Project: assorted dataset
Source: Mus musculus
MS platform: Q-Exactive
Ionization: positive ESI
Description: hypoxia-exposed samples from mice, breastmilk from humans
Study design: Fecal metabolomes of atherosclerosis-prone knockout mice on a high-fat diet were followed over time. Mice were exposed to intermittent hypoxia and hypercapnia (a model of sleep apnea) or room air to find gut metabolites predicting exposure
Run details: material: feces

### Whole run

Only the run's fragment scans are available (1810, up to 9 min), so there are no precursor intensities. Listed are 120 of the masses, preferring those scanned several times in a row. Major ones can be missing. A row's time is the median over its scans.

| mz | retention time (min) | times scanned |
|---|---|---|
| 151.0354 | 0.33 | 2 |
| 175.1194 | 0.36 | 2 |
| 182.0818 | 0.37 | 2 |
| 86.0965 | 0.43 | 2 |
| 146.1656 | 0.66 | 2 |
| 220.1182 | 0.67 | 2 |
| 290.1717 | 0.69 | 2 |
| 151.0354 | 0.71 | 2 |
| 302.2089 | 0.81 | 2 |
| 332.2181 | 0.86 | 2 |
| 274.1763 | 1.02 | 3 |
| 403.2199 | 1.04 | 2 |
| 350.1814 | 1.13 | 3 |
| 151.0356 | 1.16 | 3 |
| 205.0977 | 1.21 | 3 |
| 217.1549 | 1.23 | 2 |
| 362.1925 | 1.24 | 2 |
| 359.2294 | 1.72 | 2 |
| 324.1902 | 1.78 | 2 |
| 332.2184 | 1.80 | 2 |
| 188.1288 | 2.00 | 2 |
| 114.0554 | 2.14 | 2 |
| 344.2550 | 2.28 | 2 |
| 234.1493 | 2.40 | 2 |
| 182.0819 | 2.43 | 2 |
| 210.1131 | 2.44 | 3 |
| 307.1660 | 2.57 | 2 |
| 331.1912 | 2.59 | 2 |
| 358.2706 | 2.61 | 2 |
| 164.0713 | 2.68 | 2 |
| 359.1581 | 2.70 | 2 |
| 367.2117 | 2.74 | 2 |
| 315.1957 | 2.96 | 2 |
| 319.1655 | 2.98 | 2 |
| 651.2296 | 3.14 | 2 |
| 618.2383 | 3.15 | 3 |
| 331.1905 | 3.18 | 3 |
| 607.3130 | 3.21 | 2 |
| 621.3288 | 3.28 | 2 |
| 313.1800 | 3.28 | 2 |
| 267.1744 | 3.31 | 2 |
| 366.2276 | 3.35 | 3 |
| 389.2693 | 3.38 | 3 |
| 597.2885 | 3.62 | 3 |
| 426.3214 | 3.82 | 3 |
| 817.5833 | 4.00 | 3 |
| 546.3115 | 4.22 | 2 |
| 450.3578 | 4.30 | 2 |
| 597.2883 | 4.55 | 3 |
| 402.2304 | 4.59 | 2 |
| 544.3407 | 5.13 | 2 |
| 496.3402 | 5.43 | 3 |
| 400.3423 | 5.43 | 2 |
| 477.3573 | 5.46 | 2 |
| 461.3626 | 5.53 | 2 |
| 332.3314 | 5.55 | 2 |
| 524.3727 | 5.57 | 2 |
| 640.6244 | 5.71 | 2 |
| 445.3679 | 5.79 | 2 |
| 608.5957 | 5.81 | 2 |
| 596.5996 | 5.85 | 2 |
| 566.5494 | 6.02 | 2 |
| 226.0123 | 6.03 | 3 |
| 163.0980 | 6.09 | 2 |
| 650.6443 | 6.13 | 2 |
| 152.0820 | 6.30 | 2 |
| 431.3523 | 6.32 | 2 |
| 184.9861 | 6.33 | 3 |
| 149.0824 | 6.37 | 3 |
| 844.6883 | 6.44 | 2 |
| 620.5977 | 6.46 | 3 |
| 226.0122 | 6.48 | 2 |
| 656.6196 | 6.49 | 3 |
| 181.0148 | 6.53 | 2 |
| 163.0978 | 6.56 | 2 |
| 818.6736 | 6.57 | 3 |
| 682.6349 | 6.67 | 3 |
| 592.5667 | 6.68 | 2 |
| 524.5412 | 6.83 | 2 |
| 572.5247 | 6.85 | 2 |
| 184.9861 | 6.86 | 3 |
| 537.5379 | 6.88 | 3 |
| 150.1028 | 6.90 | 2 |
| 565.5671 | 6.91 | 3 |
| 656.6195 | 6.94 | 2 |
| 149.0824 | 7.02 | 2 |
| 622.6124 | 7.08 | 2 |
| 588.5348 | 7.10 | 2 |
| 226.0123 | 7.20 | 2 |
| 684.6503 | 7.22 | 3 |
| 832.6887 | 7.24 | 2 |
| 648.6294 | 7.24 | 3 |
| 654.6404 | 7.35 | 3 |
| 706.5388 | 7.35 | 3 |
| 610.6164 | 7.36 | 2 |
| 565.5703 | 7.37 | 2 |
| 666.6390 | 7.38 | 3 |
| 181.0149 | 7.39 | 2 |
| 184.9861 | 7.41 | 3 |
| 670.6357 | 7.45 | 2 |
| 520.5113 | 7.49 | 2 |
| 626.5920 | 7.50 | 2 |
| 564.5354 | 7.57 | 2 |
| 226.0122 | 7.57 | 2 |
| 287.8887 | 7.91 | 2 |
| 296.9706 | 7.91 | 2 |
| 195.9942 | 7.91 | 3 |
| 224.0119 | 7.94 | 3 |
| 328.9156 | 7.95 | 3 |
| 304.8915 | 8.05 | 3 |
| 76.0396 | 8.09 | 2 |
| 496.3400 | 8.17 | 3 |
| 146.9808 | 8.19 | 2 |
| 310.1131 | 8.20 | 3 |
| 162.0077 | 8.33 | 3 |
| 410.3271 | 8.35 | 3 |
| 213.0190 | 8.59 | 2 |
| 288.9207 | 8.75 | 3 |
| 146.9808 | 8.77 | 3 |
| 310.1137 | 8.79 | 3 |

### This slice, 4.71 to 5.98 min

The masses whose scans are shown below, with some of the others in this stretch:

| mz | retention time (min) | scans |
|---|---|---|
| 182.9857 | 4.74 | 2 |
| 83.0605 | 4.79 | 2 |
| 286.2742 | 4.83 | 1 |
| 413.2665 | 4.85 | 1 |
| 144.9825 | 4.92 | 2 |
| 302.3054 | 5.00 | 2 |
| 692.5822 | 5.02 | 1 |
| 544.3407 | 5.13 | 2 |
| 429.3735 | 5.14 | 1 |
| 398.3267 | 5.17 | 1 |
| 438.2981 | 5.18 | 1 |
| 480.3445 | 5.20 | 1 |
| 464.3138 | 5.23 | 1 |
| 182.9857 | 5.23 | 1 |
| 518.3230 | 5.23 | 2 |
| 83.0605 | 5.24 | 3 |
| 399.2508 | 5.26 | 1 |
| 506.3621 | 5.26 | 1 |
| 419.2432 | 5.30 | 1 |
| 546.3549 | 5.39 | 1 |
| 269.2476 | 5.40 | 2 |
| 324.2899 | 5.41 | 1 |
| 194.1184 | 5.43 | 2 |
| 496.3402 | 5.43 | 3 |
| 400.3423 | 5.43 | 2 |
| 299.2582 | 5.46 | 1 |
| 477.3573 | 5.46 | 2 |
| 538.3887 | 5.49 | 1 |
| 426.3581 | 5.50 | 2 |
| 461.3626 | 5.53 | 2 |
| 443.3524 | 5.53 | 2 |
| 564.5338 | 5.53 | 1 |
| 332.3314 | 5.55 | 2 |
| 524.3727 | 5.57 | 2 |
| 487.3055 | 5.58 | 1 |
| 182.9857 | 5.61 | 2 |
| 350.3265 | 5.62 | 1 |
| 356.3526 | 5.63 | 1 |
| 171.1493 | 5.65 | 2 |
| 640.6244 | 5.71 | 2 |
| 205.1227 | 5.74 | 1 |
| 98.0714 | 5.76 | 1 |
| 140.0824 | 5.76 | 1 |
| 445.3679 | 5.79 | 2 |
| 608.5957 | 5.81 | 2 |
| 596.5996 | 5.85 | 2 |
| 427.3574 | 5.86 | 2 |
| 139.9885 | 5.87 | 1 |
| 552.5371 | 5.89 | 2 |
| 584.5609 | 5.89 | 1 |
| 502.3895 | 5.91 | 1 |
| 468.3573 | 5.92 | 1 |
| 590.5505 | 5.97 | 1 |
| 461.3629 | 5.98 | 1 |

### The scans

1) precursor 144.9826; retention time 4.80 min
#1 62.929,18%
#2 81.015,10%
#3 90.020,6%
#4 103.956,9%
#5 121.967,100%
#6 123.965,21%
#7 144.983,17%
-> Likely inorganic or metal-containing ion. (p = 0.80)

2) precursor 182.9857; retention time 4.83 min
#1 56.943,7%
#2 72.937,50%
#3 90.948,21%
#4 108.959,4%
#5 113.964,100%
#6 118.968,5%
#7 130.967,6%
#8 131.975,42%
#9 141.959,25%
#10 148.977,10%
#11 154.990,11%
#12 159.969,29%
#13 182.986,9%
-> Likely inorganic or metal-containing ion. (p = 0.80)

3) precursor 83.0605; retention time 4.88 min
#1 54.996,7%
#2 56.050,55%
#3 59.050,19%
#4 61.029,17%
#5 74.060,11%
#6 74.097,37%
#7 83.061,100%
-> [M+H]+ of C4H6N2; best candidate, uncertain: Fomepizole, Cc1cn[nH]c1.

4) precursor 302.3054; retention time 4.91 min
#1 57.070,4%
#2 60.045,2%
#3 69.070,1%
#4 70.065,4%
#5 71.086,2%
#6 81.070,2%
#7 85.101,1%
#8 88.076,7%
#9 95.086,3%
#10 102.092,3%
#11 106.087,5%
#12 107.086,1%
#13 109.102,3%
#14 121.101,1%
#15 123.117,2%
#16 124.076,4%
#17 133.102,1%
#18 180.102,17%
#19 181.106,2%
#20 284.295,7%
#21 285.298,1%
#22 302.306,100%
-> Ion formula C18H40NO2+; adduct and structure open. (p = 1.00). Class: Fatty Acyls.
Peak formulas, by exact mass:
  57.070 C4H9+
  69.070 C5H9+
  71.086 C5H11+
  81.070 C6H9+
  85.101 C6H13+
  95.086 C7H11+
  107.086 C8H11+
  109.102 C8H13+
  121.101 C9H13+
  123.117 C9H15+
  284.295 C18H38NO+ (H2O lost)
  302.306 C18H40NO2+ (precursor)

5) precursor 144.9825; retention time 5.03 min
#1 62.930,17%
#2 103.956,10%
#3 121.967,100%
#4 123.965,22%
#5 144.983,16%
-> Likely inorganic or metal-containing ion. (p = 0.80)

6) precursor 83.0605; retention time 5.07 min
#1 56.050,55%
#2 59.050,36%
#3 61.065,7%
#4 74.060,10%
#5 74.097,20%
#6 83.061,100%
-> [M+H]+ of C4H6N2; best candidate, uncertain: Fomepizole, Cc1cn[nH]c1.

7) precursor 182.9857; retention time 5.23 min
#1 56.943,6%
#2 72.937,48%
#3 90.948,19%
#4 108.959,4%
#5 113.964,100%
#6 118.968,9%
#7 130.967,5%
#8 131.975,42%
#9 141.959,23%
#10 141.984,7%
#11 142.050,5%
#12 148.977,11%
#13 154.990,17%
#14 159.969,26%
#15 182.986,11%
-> Likely inorganic or metal-containing ion. (p = 0.80)

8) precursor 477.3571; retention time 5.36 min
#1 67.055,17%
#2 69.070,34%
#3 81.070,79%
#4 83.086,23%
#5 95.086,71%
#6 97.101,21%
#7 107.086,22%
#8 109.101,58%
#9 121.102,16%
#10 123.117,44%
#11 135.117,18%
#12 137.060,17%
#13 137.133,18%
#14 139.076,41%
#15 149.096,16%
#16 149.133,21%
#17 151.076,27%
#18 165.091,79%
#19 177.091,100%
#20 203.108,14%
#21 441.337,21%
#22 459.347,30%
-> Ion formula C29H49O5+; adduct and structure open. (p = 0.98).
Peak formulas, by exact mass:
  67.055 C5H7+
  69.070 C5H9+
  81.070 C6H9+
  83.086 C6H11+
  95.086 C7H11+
  97.101 C7H13+
  107.086 C8H11+
  109.101 C8H13+
  121.102 C9H13+
  123.117 C9H15+
  135.117 C10H15+
  137.060 C8H9O2+
  137.133 C10H17+
  139.076 C8H11O2+
  149.096 C10H13O+
  149.133 C11H17+
  151.076 C9H11O2+
  165.091 C10H13O2+
  177.091 C11H13O2+
  203.108 C13H15O2+
  441.337 C29H45O3+ (2 H2O lost)
  459.347 C29H47O4+ (H2O lost)

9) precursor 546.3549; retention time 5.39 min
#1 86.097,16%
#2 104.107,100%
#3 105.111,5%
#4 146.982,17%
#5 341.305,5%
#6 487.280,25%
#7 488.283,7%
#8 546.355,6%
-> Ion C26H54NNaO7P+, likely [M+Na]+ of C26H54NO7P; structure open. (p = 0.99). Class: Glycerophospholipids.
Peak formulas, by exact mass:
  86.097 C5H12N+
  104.107 C5H14NO+
  146.982 C2H5NaO4P+
  341.305 C21H41O3+
  487.280 C23H45NaO7P+ (C3H9N lost)
  546.355 C26H54NNaO7P+ (precursor)

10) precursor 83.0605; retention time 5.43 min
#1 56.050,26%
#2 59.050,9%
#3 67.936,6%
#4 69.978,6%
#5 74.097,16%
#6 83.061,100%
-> Ion C4H7N2+, likely [M+H]+ of C4H6N2; structure open.

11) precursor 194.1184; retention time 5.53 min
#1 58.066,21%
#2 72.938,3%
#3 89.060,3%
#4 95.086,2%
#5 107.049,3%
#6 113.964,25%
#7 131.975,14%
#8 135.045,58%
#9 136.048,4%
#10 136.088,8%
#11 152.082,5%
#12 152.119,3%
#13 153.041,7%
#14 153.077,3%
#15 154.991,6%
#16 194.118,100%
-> [M]+ of C11H16NO2; best candidate, uncertain: (4-carboxyphenyl)methyl-trimethylazanium, C[N+](C)(C)Cc1ccc(C(=O)O)cc1. (p = 0.56).
Peak formulas, by exact mass:
  58.066 C3H8N+
  95.086 C7H11+ (C4H5NO2 lost)
  107.049 C7H7O+ (C4H9NO lost)
  135.045 C8H7O2+ (C3H9N lost)
  194.118 C11H16NO2+ (precursor)
Chance of each structure for C11H16NO2 [M]+:
  (4-carboxyphenyl)methyl-trimethylazanium, C[N+](C)(C)Cc1ccc(C(=O)O)cc1 0.56
  something else 0.44

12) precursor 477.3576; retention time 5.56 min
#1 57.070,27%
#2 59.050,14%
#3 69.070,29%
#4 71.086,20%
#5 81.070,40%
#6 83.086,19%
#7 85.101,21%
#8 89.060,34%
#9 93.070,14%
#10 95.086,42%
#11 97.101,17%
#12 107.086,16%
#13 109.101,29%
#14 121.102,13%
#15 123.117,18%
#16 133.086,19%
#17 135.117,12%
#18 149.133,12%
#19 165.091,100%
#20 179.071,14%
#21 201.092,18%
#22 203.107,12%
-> Ion C29H49O5+, likely [M+H]+ of C29H48O5; structure open. (p = 0.89).
Peak formulas, by exact mass:
  57.070 C4H9+
  59.050 C3H7O+
  69.070 C5H9+
  71.086 C5H11+
  81.070 C6H9+
  83.086 C6H11+
  85.101 C6H13+
  93.070 C7H9+
  95.086 C7H11+
  97.101 C7H13+
  107.086 C8H11+
  109.101 C8H13+
  121.102 C9H13+
  123.117 C9H15+
  135.117 C10H15+
  149.133 C11H17+
  165.091 C10H13O2+
  179.071 C10H11O3+
  201.092 C13H13O2+
  203.107 C13H15O2+

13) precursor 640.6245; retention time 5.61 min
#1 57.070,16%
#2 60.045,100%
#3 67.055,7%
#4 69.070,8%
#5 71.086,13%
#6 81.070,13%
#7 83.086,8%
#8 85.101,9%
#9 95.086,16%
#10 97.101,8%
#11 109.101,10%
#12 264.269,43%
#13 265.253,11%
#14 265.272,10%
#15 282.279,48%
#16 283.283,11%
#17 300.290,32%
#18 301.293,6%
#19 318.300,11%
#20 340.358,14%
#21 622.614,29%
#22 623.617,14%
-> A weak lead: Cer 40:0;O3, C40H81NO4, [M+H]+. (p = 0.51).
Peak formulas, by exact mass:
  57.070 C4H9+
  60.045 C2H6NO+
  67.055 C5H7+
  69.070 C5H9+
  71.086 C5H11+
  81.070 C6H9+
  83.086 C6H11+
  85.101 C6H13+
  95.086 C7H11+
  97.101 C7H13+
  109.101 C8H13+
  264.269 C18H34N+
  265.253 C18H33O+
  282.279 C18H36NO+
  300.290 C18H38NO2+
  318.300 C18H40NO3+
  340.358 C22H46NO+
  622.614 C40H80NO3+ (H2O lost)

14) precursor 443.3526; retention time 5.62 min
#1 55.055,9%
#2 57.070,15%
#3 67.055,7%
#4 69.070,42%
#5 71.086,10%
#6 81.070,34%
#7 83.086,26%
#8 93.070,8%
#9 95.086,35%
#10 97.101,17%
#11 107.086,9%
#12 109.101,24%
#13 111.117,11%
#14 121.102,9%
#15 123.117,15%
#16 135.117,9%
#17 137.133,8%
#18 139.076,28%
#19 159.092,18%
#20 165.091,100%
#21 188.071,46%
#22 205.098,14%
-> Ion formula C29H47O3+; adduct and structure open. (p = 0.98). Class: Prenol lipids. This scan alone may not settle the call.
Peak formulas, by exact mass:
  55.055 C4H7+
  57.070 C4H9+
  67.055 C5H7+
  69.070 C5H9+
  71.086 C5H11+
  81.070 C6H9+
  83.086 C6H11+
  93.070 C7H9+
  95.086 C7H11+
  97.101 C7H13+
  107.086 C8H11+
  109.101 C8H13+
  111.117 C8H15+
  121.102 C9H13+
  123.117 C9H15+
  135.117 C10H15+
  137.133 C10H17+
  139.076 C8H11O2+
  165.091 C10H13O2+

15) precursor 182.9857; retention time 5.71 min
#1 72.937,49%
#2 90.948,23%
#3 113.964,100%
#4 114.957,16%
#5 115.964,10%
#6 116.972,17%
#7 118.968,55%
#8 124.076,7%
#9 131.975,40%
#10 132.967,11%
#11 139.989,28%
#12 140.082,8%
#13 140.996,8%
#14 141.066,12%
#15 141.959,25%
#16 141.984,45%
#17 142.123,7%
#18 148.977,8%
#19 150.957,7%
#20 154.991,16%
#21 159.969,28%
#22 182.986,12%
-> Likely inorganic or metal-containing ion. (p = 0.80)

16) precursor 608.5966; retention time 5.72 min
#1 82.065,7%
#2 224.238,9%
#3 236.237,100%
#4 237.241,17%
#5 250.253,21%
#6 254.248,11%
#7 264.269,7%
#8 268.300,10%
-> Ion C39H78NO3+, likely [M+H]+ of C39H77NO3; structure open. (p = 0.93). Class: Sphingolipids.
Peak formulas, by exact mass:
  82.065 C5H8N+
  224.238 C15H30N+
  236.237 C16H30N+
  250.253 C17H32N+
  254.248 C16H32NO+
  264.269 C18H34N+
  268.300 C18H38N+

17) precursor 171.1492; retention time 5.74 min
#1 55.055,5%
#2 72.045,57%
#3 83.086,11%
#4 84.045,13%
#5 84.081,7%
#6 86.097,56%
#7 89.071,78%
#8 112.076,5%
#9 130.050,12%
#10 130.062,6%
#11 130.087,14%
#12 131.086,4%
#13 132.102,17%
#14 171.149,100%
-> Ion C9H19N2O+, likely [M+H]+ of C9H18N2O; structure open. (p = 0.89).
Peak formulas, by exact mass:
  55.055 C4H7+
  72.045 C3H6NO+ (C6H13N lost)
  83.086 C6H11+ (C3H8N2O lost)
  84.045 C4H6NO+ (C5H13N lost)
  84.081 C5H10N+ (C4H9NO lost)
  86.097 C5H12N+ (C4H7NO lost)
  89.071 C3H9N2O+ (C6H10 lost)
  112.076 C6H10NO+ (C3H9N lost)
  171.149 C9H19N2O+ (precursor)
Chance of each structure for C9H18N2O [M+H]+:
  3-Cyclohexyl-1,1-dimethylurea, CN(C)C(=O)NC1CCCCC1 0.45
  something else 0.55

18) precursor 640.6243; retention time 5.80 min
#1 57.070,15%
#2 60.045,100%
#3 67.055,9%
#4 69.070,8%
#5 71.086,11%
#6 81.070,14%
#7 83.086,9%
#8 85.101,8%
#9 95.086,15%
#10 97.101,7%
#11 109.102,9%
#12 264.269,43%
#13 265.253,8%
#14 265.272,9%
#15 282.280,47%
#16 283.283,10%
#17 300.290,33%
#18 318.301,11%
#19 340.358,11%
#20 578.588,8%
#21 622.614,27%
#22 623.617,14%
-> A weak lead: Cer 40:0;O3, C40H81NO4, [M+H]+. (p = 0.51).
Peak formulas, by exact mass:
  57.070 C4H9+
  60.045 C2H6NO+
  67.055 C5H7+
  69.070 C5H9+
  71.086 C5H11+
  81.070 C6H9+
  83.086 C6H11+
  85.101 C6H13+
  95.086 C7H11+
  97.101 C7H13+
  109.102 C8H13+
  264.269 C18H34N+
  265.253 C18H33O+
  282.280 C18H36NO+
  300.290 C18H38NO2+
  318.301 C18H40NO3+
  340.358 C22H46NO+
  578.588 C38H76NO2+ (C2H6O2 lost)
  622.614 C40H80NO3+ (H2O lost)

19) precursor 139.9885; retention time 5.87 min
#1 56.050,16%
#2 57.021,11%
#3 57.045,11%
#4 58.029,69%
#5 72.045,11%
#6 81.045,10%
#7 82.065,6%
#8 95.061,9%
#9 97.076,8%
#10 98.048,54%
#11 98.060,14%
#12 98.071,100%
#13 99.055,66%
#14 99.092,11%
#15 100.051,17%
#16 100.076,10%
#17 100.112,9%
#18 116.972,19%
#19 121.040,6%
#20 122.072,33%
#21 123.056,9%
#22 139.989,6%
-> No formula scored well. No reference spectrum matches.

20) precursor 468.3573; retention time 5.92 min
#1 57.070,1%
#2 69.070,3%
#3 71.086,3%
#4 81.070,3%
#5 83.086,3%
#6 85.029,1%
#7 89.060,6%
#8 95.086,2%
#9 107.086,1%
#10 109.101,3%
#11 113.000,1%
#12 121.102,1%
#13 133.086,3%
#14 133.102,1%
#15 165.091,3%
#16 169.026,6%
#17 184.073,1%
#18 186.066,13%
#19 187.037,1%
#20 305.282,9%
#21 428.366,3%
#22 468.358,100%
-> Small ions: 133.102 C10H13+, 133.086 C6H13O3+, 121.102 C9H13+, 109.101 C8H13+, 107.086 C8H11+, 95.086 C7H11+, 89.060 C4H9O2+, 85.029 C4H5O2+, 83.086 C6H11+, 81.070 C6H9+, 71.086 C5H11+, 69.070 C5H9+, 57.070 C4H9+. No formula scored well. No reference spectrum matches.

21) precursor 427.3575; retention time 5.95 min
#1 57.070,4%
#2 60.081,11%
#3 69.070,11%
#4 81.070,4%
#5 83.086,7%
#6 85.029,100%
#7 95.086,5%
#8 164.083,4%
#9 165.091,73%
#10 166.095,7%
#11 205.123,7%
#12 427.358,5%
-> Ion formula probably C29H47O2+. (p = 0.63).
Peak formulas, by exact mass:
  57.070 C4H9+
  69.070 C5H9+
  81.070 C6H9+
  83.086 C6H11+
  85.029 C4H5O2+
  95.086 C7H11+
  165.091 C10H13O2+
  205.123 C13H17O2+
  427.358 C29H47O2+ (precursor)
Chance of each structure for C29H46O2 [M+H]+:
  CC(C)=CCCC(C)=CCCC(C)CCCC1(C)CCc2c(C)c(O)c(C)c(C)c2O1 0.45
  something else 0.55

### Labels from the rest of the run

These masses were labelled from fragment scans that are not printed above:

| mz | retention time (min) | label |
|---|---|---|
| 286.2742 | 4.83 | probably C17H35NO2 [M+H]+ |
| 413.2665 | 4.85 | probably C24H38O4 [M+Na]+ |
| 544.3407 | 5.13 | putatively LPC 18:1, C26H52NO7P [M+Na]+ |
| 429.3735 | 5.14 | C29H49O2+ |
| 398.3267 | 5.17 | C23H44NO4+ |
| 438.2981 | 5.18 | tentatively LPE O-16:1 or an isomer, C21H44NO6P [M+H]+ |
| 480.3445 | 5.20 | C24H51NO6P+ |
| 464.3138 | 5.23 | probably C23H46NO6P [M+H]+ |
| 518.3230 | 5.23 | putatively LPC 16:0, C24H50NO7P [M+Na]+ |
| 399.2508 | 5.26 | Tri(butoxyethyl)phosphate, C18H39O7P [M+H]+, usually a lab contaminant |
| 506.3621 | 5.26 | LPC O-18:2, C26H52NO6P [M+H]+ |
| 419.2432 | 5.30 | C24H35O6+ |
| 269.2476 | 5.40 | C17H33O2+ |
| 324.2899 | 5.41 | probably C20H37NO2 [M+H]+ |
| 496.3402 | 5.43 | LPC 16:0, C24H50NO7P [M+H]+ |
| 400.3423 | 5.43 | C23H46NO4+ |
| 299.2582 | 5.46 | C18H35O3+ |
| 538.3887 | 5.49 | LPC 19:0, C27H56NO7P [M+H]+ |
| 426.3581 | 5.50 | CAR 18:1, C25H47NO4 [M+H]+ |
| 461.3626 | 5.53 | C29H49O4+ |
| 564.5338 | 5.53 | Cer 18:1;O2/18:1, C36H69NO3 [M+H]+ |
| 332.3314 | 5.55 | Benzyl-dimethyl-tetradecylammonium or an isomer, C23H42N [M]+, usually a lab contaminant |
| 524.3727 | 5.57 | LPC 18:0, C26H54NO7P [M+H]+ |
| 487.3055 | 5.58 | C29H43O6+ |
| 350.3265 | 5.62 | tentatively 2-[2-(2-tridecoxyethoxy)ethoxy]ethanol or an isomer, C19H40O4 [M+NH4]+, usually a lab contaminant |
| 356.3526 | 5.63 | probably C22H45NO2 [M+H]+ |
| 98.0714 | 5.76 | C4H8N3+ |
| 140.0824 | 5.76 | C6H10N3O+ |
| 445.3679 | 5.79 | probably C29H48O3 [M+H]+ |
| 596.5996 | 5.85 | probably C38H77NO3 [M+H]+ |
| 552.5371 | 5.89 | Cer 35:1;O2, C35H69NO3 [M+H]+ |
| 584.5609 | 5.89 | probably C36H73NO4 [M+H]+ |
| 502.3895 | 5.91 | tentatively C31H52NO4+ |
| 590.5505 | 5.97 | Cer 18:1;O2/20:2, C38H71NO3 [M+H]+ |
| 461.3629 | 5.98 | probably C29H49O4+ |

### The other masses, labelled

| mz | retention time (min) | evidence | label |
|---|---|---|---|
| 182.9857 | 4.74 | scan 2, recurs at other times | probably an inorganic or metal-containing ion (perhaps background, or a peak's tail) |
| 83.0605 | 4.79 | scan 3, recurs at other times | tentatively Fomepizole, C4H6N2 [M+H]+ (perhaps background, or a peak's tail) |
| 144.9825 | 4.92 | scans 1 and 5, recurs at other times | probably an inorganic or metal-containing ion (perhaps background, or a peak's tail) |
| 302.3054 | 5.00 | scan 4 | C18H40NO2+ |
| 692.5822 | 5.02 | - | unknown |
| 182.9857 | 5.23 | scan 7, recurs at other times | probably an inorganic or metal-containing ion (perhaps background, or a peak's tail) |
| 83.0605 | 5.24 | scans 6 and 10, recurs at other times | tentatively Fomepizole, C4H6N2 [M+H]+ (perhaps background, or a peak's tail) |
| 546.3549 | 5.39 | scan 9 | probably C26H54NO7P [M+Na]+ |
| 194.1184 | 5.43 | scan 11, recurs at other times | tentatively (4-carboxyphenyl)methyl-trimethylazanium, C11H16NO2 [M]+, usually a lab contaminant (perhaps background, or a peak's tail) |
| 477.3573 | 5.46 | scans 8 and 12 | probably C29H48O5 [M+H]+ |
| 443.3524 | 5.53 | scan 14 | probably C29H47O3+ |
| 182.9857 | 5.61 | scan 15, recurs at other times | probably an inorganic or metal-containing ion (perhaps background, or a peak's tail) |
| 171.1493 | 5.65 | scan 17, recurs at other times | probably C9H18N2O [M+H]+ (perhaps background, or a peak's tail) |
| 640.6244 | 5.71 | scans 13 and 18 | tentatively Cer 40:0;O3, C40H81NO4 [M+H]+ |
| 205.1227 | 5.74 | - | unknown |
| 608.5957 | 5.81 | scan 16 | probably C39H77NO3 [M+H]+ |
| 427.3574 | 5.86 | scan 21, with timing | probably [M+H-H2O]+ of the molecule that gives 445.3679 (C29H48O3) |
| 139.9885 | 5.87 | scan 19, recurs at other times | unknown (perhaps background, or a peak's tail) |
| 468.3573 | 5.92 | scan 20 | unknown |

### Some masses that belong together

- At 5.79 min, 2 masses probably come from one molecule, C29H48O3: 445.3679 [M+H]+ and 427.3574 [M+H-H2O]+.